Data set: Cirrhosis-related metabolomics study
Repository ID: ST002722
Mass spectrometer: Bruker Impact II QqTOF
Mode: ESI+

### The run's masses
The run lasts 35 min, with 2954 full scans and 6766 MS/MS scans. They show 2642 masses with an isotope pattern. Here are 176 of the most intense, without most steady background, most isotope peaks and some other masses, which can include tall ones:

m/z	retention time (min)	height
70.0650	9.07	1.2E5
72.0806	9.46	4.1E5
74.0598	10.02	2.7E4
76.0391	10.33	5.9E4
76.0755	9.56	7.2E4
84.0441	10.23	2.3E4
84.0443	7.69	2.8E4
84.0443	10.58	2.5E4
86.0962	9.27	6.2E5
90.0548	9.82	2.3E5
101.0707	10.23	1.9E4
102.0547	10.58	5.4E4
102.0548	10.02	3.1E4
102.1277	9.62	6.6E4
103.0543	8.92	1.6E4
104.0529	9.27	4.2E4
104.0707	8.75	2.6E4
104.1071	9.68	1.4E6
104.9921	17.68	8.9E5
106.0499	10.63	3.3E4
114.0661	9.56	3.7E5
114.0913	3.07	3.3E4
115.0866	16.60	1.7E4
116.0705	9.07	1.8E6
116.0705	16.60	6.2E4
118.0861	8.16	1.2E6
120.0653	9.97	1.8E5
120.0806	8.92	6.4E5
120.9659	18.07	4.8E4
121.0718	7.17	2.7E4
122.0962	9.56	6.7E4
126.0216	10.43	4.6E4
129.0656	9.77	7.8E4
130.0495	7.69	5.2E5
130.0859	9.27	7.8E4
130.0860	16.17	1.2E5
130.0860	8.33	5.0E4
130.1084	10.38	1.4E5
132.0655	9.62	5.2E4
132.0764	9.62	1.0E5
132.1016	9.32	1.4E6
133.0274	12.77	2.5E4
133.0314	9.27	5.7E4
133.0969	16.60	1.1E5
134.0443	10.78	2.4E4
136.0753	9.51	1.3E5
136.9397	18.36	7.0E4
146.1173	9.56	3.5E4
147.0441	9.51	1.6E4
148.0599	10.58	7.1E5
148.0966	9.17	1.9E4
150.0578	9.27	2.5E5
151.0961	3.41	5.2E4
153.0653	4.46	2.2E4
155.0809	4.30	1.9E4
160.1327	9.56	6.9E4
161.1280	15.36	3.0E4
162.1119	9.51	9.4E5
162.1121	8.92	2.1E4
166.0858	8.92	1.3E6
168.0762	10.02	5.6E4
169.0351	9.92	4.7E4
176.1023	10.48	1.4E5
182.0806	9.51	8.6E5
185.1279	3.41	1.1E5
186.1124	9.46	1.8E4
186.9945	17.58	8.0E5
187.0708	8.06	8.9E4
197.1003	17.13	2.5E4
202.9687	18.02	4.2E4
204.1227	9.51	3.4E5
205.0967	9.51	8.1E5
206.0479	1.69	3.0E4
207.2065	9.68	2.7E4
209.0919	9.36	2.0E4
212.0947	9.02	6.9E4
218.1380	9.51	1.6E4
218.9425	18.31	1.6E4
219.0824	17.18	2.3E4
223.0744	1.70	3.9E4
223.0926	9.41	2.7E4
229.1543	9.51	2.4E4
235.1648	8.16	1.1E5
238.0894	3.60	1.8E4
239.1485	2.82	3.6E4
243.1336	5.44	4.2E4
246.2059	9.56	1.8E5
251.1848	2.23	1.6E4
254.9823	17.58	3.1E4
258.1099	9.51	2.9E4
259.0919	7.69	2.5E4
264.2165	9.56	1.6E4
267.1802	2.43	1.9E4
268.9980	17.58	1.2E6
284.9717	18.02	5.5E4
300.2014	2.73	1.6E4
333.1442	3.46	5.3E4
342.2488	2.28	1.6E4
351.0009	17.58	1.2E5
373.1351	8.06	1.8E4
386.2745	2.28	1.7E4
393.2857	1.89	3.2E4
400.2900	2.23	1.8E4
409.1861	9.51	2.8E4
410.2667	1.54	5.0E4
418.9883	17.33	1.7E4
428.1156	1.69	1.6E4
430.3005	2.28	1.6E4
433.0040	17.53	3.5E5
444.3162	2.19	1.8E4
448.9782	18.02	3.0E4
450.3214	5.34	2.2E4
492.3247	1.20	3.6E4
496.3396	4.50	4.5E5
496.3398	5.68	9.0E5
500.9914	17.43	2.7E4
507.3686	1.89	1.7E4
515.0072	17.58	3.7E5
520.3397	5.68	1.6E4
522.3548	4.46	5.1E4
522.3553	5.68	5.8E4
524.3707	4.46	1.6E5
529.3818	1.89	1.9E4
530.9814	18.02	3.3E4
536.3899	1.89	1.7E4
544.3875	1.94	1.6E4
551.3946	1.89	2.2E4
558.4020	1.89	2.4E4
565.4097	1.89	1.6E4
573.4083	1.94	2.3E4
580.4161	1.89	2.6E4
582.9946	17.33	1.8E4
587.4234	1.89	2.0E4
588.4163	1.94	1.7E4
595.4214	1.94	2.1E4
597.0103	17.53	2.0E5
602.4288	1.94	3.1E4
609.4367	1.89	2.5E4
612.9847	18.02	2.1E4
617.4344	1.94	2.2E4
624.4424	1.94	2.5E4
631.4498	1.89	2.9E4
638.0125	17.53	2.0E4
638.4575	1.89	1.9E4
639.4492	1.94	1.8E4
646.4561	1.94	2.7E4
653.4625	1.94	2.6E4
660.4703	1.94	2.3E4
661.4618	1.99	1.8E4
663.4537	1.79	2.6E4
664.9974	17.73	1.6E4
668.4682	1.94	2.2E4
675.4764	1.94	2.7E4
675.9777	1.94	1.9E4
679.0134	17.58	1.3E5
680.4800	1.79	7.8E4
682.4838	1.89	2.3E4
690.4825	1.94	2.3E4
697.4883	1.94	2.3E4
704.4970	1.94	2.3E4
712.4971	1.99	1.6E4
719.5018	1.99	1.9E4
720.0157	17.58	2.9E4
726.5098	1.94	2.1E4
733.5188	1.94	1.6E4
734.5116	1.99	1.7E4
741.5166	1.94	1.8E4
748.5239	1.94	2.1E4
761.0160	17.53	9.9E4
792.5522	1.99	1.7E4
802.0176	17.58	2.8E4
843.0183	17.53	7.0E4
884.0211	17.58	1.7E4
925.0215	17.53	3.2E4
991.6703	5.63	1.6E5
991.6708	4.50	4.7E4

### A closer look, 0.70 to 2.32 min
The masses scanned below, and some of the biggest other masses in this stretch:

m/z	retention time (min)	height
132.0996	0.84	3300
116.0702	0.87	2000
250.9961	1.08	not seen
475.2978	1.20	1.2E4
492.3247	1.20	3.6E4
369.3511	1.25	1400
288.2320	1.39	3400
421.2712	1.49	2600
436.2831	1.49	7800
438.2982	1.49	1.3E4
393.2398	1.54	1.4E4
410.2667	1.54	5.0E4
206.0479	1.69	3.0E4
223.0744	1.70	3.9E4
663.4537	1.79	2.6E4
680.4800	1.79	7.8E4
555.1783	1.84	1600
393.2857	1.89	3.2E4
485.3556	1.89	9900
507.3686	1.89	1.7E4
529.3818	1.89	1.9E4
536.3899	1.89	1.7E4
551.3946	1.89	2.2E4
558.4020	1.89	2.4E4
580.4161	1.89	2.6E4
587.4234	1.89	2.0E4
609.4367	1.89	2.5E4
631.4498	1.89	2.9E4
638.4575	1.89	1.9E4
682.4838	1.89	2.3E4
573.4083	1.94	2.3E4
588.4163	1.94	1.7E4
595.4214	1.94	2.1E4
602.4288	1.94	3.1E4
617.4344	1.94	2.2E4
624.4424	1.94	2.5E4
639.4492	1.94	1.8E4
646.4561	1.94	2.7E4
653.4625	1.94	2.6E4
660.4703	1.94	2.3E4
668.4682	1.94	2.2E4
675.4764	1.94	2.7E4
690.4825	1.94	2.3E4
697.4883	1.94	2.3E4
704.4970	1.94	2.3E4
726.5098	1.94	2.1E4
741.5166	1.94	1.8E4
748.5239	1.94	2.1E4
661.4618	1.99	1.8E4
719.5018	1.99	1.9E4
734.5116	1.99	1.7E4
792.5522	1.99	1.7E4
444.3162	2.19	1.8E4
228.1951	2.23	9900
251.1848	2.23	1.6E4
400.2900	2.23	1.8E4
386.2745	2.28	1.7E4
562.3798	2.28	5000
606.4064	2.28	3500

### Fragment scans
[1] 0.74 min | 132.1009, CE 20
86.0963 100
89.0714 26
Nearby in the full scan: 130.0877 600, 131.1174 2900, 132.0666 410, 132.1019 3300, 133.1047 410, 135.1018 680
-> Likely formula C6H13NO2 ([M+H]+, ion C6H14NO2+). Estimated probability 0.99. Likely class: Carboxylic acids and derivatives.
Fragment ions:
- 86.0963 = C5H12N+ (loss of CH2O2)
Ranked candidates for C6H13NO2 [M+H]+:
- Leucine, CC(C)CC(N)C(=O)O: 0.13
- Isoleucine, CCC(C)C(N)C(=O)O: 0.07
- other: 0.80

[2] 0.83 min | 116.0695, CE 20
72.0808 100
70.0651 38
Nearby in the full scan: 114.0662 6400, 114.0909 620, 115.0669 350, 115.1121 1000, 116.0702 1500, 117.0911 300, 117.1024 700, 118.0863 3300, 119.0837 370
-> Likely formula C5H9NO2 ([M+H]+, ion C5H10NO2+). Estimated probability 0.95.
Fragment ions:
- 70.0651 = C4H8N+ (loss of CH2O2)
- 72.0808 = C4H10N+ (loss of CO2)
Ranked candidates for C5H9NO2 [M+H]+:
- Proline, O=C(O)C1CCCN1: 0.14
- 3,5-dimethyl-1,3-oxazolidin-2-one, CC1CN(C)C(=O)O1: 0.05
- other: 0.81

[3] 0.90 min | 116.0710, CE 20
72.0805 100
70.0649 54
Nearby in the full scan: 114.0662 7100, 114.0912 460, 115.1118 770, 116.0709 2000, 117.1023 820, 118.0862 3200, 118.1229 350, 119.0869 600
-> Likely formula C5H9NO2 ([M+H]+, ion C5H10NO2+). This scan alone may not settle the call. Estimated probability 0.89.
Fragment ions:
- 70.0649 = C4H8N+ (loss of CH2O2)
- 72.0805 = C4H10N+ (loss of CO2)
Ranked candidates for C5H9NO2 [M+H]+:
- Proline, O=C(O)C1CCCN1: 0.26
- 3,5-dimethyl-1,3-oxazolidin-2-one, CC1CN(C)C(=O)O1: 0.05
- other: 0.69

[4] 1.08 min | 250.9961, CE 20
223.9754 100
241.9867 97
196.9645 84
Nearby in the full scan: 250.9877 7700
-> Likely inorganic or metal-containing ion. This scan alone may not settle the call. Estimated probability 0.70.

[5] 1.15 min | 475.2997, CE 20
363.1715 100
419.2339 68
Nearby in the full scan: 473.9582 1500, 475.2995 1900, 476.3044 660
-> Likely formula C28H43O4P ([M+H]+, ion C28H44O4P+). Estimated probability 0.81.
Fragment ions:
- 363.1715 = C20H28O4P+
- 419.2339 = C24H36O4P+ (loss of C4H8)
Ranked candidates for C28H43O4P [M+H]+:
- bis(2,4-ditert-butylphenyl) hydrogen phosphate, CC(C)(C)c1ccc(OP(=O)(O)Oc2ccc(C(C)(C)C)cc2C(C)(C)C)c(C(C)(C)C)c1: 0.31
- CC(C)(C)CC(C)(C)c1ccc(OP(=O)(O)Oc2ccc(C(C)(C)CC(C)(C)C)cc2)cc1: 0.12
- other: 0.57

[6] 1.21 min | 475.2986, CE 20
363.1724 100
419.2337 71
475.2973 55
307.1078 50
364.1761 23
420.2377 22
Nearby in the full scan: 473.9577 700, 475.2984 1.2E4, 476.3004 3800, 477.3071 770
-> Tentatively bis(2,4-ditert-butylphenyl) hydrogen phosphate, CC(C)(C)c1ccc(OP(=O)(O)Oc2ccc(C(C)(C)C)cc2C(C)(C)C)c(C(C)(C)C)c1 (C28H43O4P, [M+H]+). Estimated probability 0.56.
Fragment ions:
- 307.1078 = C16H20O4P+
- 363.1724 = C20H28O4P+
- 419.2337 = C24H36O4P+ (loss of C4H8)
- 475.2973 = precursor
Ranked candidates for C28H43O4P [M+H]+:
- bis(2,4-ditert-butylphenyl) hydrogen phosphate, CC(C)(C)c1ccc(OP(=O)(O)Oc2ccc(C(C)(C)C)cc2C(C)(C)C)c(C(C)(C)C)c1: 0.56
- other: 0.44

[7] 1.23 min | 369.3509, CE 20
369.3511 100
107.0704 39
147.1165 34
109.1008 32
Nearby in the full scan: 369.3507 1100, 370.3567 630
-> Best ion formula, uncertain: C27H45+. This scan alone may not settle the call. Estimated probability 0.88.
Fragment ions:
- 109.1008 = C8H13+
- 147.1165 = C11H15+
- 369.3511 = precursor

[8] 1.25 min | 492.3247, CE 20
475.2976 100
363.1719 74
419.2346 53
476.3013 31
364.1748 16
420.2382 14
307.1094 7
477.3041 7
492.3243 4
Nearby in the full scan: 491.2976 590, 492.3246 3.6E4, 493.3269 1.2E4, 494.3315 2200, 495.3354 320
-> Appears at about the same time as scan 6, and the two masses fit one molecule, C28H43O4P, as [M+H]+ there and [M+NH4]+ here. The ion is then C28H47NO4P+.
Fragment ions:
- 307.1094 = C16H20O4P+
- 363.1719 = C20H28O4P+
- 419.2346 = C24H36O4P+ (loss of C4H11N)
- 475.2976 = C28H44O4P+ (loss of NH3)
- 492.3243 = precursor

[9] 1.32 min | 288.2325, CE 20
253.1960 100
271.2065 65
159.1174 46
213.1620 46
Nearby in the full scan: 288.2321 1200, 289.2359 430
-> Ion formula C19H30NO+; adduct and structure open. Estimated probability 0.99.
Fragment ions:
- 159.1174 = C12H15+
- 213.1620 = C16H21+ (loss of C3H9NO)
- 253.1960 = C19H25+ (loss of H2O + NH3)
- 271.2065 = C19H27O+ (loss of NH3)

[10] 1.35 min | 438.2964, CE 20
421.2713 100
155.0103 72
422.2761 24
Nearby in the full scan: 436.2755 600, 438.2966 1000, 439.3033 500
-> Best ion formula, uncertain: C21H45NO6P+. This ion alone may not settle the call. Estimated probability 0.64.
Fragment ions:
- 155.0103 = C3H8O5P+
- 421.2713 = C21H42O6P+ (loss of NH3)

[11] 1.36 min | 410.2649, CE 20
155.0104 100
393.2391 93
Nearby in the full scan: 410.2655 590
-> Best ion formula, uncertain: C19H41NO6P+. This ion alone may not settle the call. Estimated probability 0.63.
Fragment ions:
- 155.0104 = C3H8O5P+
- 393.2391 = C19H38O6P+ (loss of NH3)

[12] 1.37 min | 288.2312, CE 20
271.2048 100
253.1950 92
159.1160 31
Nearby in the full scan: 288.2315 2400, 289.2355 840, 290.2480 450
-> Ion formula C19H30NO+; adduct and structure open. Estimated probability 0.99.
Fragment ions:
- 159.1160 = C12H15+
- 253.1950 = C19H25+ (loss of H2O + NH3)
- 271.2048 = C19H27O+ (loss of NH3)

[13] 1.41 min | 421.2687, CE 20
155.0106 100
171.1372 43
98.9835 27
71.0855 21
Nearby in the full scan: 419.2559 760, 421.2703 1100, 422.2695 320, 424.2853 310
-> Elutes with scan 10, which has this ion among its fragments, so it may be a piece formed before the scan. From this scan alone: A weak lead: LPA O-18:2, C21H41O6P, [M+H]+. This scan alone may not settle the call. Estimated probability 0.55.
Fragment ions:
- 71.0855 = C5H11+
- 98.9835 = H4O4P+
- 155.0106 = C3H8O5P+
- 171.1372 = C10H19O2+

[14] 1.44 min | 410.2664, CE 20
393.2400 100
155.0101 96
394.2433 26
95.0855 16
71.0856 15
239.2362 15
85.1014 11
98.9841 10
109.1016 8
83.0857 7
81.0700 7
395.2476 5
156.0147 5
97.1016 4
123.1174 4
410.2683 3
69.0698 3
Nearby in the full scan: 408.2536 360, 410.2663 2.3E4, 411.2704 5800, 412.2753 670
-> Tentatively CPA(16:0/0:0), CCCCCCCCCCCCCCCC(=O)OCC1COP(=O)(O)O1 or a related isomer (C19H37O6P, [M+NH4]+). Estimated probability 0.68.
Fragment ions:
- 71.0856 = C5H11+
- 81.0700 = C6H9+
- 83.0857 = C6H11+
- 85.1014 = C6H13+
- 95.0855 = C7H11+
- 97.1016 = C7H13+
- 98.9841 = H4O4P+
- 109.1016 = C8H13+
- 155.0101 = C3H8O5P+
- 239.2362 = C16H31O+
- 393.2400 = C19H38O6P+ (loss of NH3)
- 410.2683 = precursor

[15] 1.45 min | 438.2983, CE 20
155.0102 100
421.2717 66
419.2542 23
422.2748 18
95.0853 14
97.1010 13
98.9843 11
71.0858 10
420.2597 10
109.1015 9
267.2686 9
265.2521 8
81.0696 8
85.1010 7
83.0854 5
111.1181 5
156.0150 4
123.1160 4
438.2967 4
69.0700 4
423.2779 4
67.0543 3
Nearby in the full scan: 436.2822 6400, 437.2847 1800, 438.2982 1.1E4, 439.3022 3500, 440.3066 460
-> Elutes with scan 13, and together they fit one molecule, C21H41O6P, as [M+H]+ there and [M+NH4]+ here. A weak lead: LPA O-18:2, C21H41O6P, [M+NH4]+. This ion alone may not settle the call. Estimated probability 0.50.
Fragment ions:
- 69.0700 = C5H9+
- 71.0858 = C5H11+
- 81.0696 = C6H9+
- 83.0854 = C6H11+
- 85.1010 = C6H13+
- 95.0853 = C7H11+
- 97.1010 = C7H13+
- 98.9843 = H4O4P+
- 109.1015 = C8H13+
- 111.1181 = C8H15+
- 123.1160 = C9H15+
- 155.0102 = C3H8O5P+
- 265.2521 = C18H33O+
- 267.2686 = C18H35O+
- 421.2717 = C21H42O6P+ (loss of NH3)
- 438.2967 = precursor

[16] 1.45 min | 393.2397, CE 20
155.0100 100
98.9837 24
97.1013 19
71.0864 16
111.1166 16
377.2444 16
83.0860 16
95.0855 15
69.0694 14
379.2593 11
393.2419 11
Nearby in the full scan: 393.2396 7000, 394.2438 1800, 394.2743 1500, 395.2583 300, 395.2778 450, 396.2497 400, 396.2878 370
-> Elutes with scan 14, and the two masses fit one molecule, C19H37O6P, as [M+NH4]+ there and [M+H]+ here. That would make the ion C19H38O6P+.
Fragment ions:
- 69.0694 = C5H9+
- 71.0864 = C5H11+
- 83.0860 = C6H11+
- 95.0855 = C7H11+
- 97.1013 = C7H13+
- 98.9837 = H4O4P+
- 111.1166 = C8H15+
- 155.0100 = C3H8O5P+
- 393.2419 = precursor
Ranked candidates for C19H37O6P [M+H]+:
- CPA(16:0/0:0), CCCCCCCCCCCCCCCC(=O)OCC1COP(=O)(O)O1: 0.44
- other: 0.56

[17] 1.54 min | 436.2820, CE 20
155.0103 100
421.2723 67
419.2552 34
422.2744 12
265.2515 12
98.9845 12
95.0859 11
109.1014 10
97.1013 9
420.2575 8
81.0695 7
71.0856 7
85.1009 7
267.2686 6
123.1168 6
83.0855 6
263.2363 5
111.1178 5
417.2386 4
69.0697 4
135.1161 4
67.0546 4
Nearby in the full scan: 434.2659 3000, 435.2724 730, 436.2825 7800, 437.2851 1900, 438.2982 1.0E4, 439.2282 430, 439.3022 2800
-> Best ion formula, uncertain: C21H43NO6P+. Estimated probability 0.70.
Fragment ions:
- 71.0856 = C5H11+
- 81.0695 = C6H9+
- 83.0855 = C6H11+
- 85.1009 = C6H13+
- 95.0859 = C7H11+
- 97.1013 = C7H13+
- 98.9845 = H4O4P+
- 109.1014 = C8H13+
- 111.1178 = C8H15+
- 123.1168 = C9H15+
- 155.0103 = C3H8O5P+
- 263.2363 = C18H31O+
- 265.2515 = C18H33O+
- 267.2686 = C18H35O+
- 419.2552 = C21H40O6P+ (loss of NH3)

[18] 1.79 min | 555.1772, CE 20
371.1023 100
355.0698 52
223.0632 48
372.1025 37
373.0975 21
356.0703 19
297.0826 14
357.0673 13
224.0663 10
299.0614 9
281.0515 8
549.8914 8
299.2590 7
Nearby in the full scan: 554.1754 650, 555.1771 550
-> Likely siloxane background ion. Estimated probability 0.95.

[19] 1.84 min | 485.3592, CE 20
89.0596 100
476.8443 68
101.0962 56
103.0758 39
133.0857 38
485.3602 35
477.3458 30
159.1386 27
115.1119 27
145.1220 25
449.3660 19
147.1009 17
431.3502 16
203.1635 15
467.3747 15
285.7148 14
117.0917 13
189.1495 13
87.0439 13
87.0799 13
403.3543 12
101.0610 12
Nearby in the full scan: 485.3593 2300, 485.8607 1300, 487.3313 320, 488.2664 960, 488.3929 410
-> Likely multiply charged ion. This ion alone may not settle the call. Estimated probability 0.90.

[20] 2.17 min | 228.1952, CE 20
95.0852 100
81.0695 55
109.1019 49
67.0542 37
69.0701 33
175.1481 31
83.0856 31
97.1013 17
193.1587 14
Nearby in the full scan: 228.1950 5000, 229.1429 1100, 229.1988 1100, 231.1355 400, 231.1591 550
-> Ion formula C13H26NO2+; adduct and structure open. This scan alone may not settle the call. Estimated probability 0.98.
Fragment ions:
- 67.0542 = C5H7+
- 69.0701 = C5H9+
- 81.0695 = C6H9+
- 83.0856 = C6H11+
- 95.0852 = C7H11+
- 97.1013 = C7H13+
- 109.1019 = C8H13+
- 175.1481 = C13H19+ (loss of 2 H2O + NH3)
- 193.1587 = C13H21O+ (loss of H2O + NH3)

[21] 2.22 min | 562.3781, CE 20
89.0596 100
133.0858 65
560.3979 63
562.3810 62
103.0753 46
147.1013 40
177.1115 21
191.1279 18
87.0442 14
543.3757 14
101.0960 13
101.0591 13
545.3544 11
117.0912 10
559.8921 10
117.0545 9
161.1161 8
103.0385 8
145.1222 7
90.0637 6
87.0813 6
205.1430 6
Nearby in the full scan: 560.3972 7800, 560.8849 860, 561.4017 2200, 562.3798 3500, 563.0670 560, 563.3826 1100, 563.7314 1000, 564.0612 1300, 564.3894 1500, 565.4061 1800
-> Likely formula C25H52O12 ([M+NH4]+, ion C25H56NO12+). This scan alone may not settle the call. Estimated probability 0.92.
Fragment ions:
- 87.0442 = C4H7O2+
- 87.0813 = C5H11O+
- 89.0596 = C4H9O2+
- 101.0591 = C5H9O2+
- 101.0960 = C6H13O+
- 103.0385 = C4H7O3+
- 103.0753 = C5H11O2+
- 117.0545 = C5H9O3+
- 117.0912 = C6H13O2+
- 133.0858 = C6H13O3+
- 145.1222 = C8H17O2+
- 147.1013 = C7H15O3+
- 161.1161 = C8H17O3+
- 177.1115 = C8H17O4+
- 191.1279 = C9H19O4+
- 205.1430 = C10H21O4+
- 545.3544 = C25H53O12+ (loss of NH3)
- 562.3810 = precursor
Ranked candidates for C25H52O12 [M+NH4]+:
- CC(C)OCCOCCOCCOCCOCCOCCOCCOCCOCCOCCOCCO: 0.05
- CCOCCOCCOCCOCCOCCOCCOCCOCCOCCOCCOCCOC: 0.04
- CC(COCCOCCOCCOCCOCCO)OCC(C)OCC(C)OCCOCCOCCO (in silico): 0.04
- other: 0.87

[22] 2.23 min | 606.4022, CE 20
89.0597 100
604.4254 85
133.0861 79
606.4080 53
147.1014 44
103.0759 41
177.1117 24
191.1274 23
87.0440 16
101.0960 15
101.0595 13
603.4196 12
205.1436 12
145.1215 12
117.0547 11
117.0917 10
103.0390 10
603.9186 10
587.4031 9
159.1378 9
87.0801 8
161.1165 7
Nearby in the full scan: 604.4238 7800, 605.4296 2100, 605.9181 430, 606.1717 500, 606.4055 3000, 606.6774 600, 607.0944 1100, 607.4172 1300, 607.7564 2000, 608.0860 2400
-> Best ion formula, uncertain: C27H60NO13+. This spectrum alone may not be enough to confirm it. Estimated probability 0.59.
Fragment ions:
- 87.0440 = C4H7O2+
- 87.0801 = C5H11O+
- 89.0597 = C4H9O2+
- 101.0595 = C5H9O2+
- 101.0960 = C6H13O+
- 103.0390 = C4H7O3+
- 103.0759 = C5H11O2+
- 117.0547 = C5H9O3+
- 117.0917 = C6H13O2+
- 133.0861 = C6H13O3+
- 145.1215 = C8H17O2+
- 147.1014 = C7H15O3+
- 159.1378 = C9H19O2+
- 161.1165 = C8H17O3+
- 177.1117 = C8H17O4+
- 191.1274 = C9H19O4+
- 205.1436 = C10H21O4+
- 606.4080 = precursor

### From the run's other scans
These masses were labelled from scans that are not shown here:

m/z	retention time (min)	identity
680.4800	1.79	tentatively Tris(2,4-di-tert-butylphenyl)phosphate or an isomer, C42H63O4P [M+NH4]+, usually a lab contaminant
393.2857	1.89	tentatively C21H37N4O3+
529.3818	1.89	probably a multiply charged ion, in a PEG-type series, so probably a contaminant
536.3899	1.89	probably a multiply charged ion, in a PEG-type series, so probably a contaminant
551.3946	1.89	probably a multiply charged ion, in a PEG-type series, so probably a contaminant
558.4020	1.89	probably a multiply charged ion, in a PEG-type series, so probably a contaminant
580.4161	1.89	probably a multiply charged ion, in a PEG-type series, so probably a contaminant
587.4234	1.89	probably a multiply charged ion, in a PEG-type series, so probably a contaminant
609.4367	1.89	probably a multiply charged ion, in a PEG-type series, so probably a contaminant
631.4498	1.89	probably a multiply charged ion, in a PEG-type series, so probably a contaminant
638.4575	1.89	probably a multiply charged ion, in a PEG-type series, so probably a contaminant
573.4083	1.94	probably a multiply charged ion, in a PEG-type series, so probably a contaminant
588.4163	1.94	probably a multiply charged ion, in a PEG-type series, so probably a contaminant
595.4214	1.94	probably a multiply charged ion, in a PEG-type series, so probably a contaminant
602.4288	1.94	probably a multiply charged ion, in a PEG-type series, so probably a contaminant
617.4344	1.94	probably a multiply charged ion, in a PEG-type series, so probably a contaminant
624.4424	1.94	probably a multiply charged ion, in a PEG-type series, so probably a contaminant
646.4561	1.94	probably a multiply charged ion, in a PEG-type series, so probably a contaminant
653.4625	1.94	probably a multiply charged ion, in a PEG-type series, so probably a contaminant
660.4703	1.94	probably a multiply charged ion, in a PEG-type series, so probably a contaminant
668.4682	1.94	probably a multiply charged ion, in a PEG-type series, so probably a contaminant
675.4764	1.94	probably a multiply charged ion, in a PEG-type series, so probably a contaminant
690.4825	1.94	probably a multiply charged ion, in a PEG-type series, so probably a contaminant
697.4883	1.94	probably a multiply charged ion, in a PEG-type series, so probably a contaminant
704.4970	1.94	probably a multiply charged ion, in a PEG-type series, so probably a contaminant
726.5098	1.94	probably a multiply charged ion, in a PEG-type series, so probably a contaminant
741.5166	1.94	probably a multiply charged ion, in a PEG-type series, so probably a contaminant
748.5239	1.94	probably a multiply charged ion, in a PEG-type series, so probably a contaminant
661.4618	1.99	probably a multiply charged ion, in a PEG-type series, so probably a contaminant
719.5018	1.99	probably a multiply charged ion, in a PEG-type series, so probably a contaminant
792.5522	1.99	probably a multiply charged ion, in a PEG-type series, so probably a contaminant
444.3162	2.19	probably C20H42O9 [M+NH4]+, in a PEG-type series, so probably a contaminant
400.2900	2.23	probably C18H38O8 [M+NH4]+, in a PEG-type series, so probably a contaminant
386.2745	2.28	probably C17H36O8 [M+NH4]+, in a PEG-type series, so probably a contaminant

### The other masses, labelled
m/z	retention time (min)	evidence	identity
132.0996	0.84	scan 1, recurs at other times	probably C6H13NO2 [M+H]+ (perhaps background, or a peak's tail)
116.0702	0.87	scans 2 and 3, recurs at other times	probably C5H9NO2 [M+H]+ (perhaps background, or a peak's tail)
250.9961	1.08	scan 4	probably an inorganic or metal-containing ion (not in the survey scan, so doubtful)
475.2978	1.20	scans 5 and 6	tentatively bis(2,4-ditert-butylphenyl) hydrogen phosphate, C28H43O4P [M+H]+, usually a lab contaminant
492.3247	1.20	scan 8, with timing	probably [M+NH4]+ of the molecule that gives 475.2978 (C28H43O4P), usually a lab contaminant
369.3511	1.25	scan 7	tentatively C27H45+
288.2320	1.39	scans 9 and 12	C19H30NO+
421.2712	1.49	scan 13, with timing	probably [M+H]+ of the molecule that gives 438.2982 (tentatively LPA O-18:2)
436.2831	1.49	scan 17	tentatively C21H43NO6P+
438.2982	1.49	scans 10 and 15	tentatively LPA O-18:2, C21H41O6P [M+NH4]+
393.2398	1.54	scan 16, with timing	probably [M+H]+ of the molecule that gives 410.2667 (tentatively CPA(16:0/0:0) or an isomer)
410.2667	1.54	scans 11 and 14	tentatively CPA(16:0/0:0) or an isomer, C19H37O6P [M+NH4]+
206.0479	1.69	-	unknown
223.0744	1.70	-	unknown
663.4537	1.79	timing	probably [M+H]+ of the molecule that gives 680.4800 (tentatively Tris(2,4-di-tert-butylphenyl)phosphate or an isomer), usually a lab contaminant
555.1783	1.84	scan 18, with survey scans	probably an isotope peak of 554.1758
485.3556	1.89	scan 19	probably a multiply charged ion, in a PEG-type series, so probably a contaminant
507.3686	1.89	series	probably a PEG-type polymer or detergent, one of a series with steps of C2H4O
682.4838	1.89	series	probably a PEG-type polymer or detergent, one of a series with steps of C2H4O
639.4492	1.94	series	probably a PEG-type polymer or detergent, one of a series with steps of C2H4O
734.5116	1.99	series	probably a PEG-type polymer or detergent, one of a series with steps of C2H4O
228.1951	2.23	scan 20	probably C13H26NO2+
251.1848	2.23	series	probably a PEG-type polymer or detergent, one of a series with steps of C2H4O
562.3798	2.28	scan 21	probably C25H52O12 [M+NH4]+, in a PEG-type series, so probably a contaminant
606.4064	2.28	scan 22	tentatively C27H60NO13+, in a PEG-type series, so probably a contaminant

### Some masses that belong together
- At 1.20 min, 2 masses probably come from one molecule, tentatively bis(2,4-ditert-butylphenyl) hydrogen phosphate (C28H43O4P), usually a lab contaminant: 475.2978 [M+H]+ and 492.3247 [M+NH4]+.
- At 1.49 min, 2 masses probably come from one molecule, tentatively LPA O-18:2 (C21H41O6P): 438.2982 [M+NH4]+ and 421.2712 [M+H]+.
- At 1.54 min, 2 masses probably come from one molecule, tentatively CPA(16:0/0:0) or an isomer (C19H37O6P): 410.2667 [M+NH4]+ and 393.2398 [M+H]+.
- At 1.79 min, 2 masses probably come from one molecule, tentatively Tris(2,4-di-tert-butylphenyl)phosphate or an isomer (C42H63O4P), usually a lab contaminant: 680.4800 [M+NH4]+ and 663.4537 [M+H]+.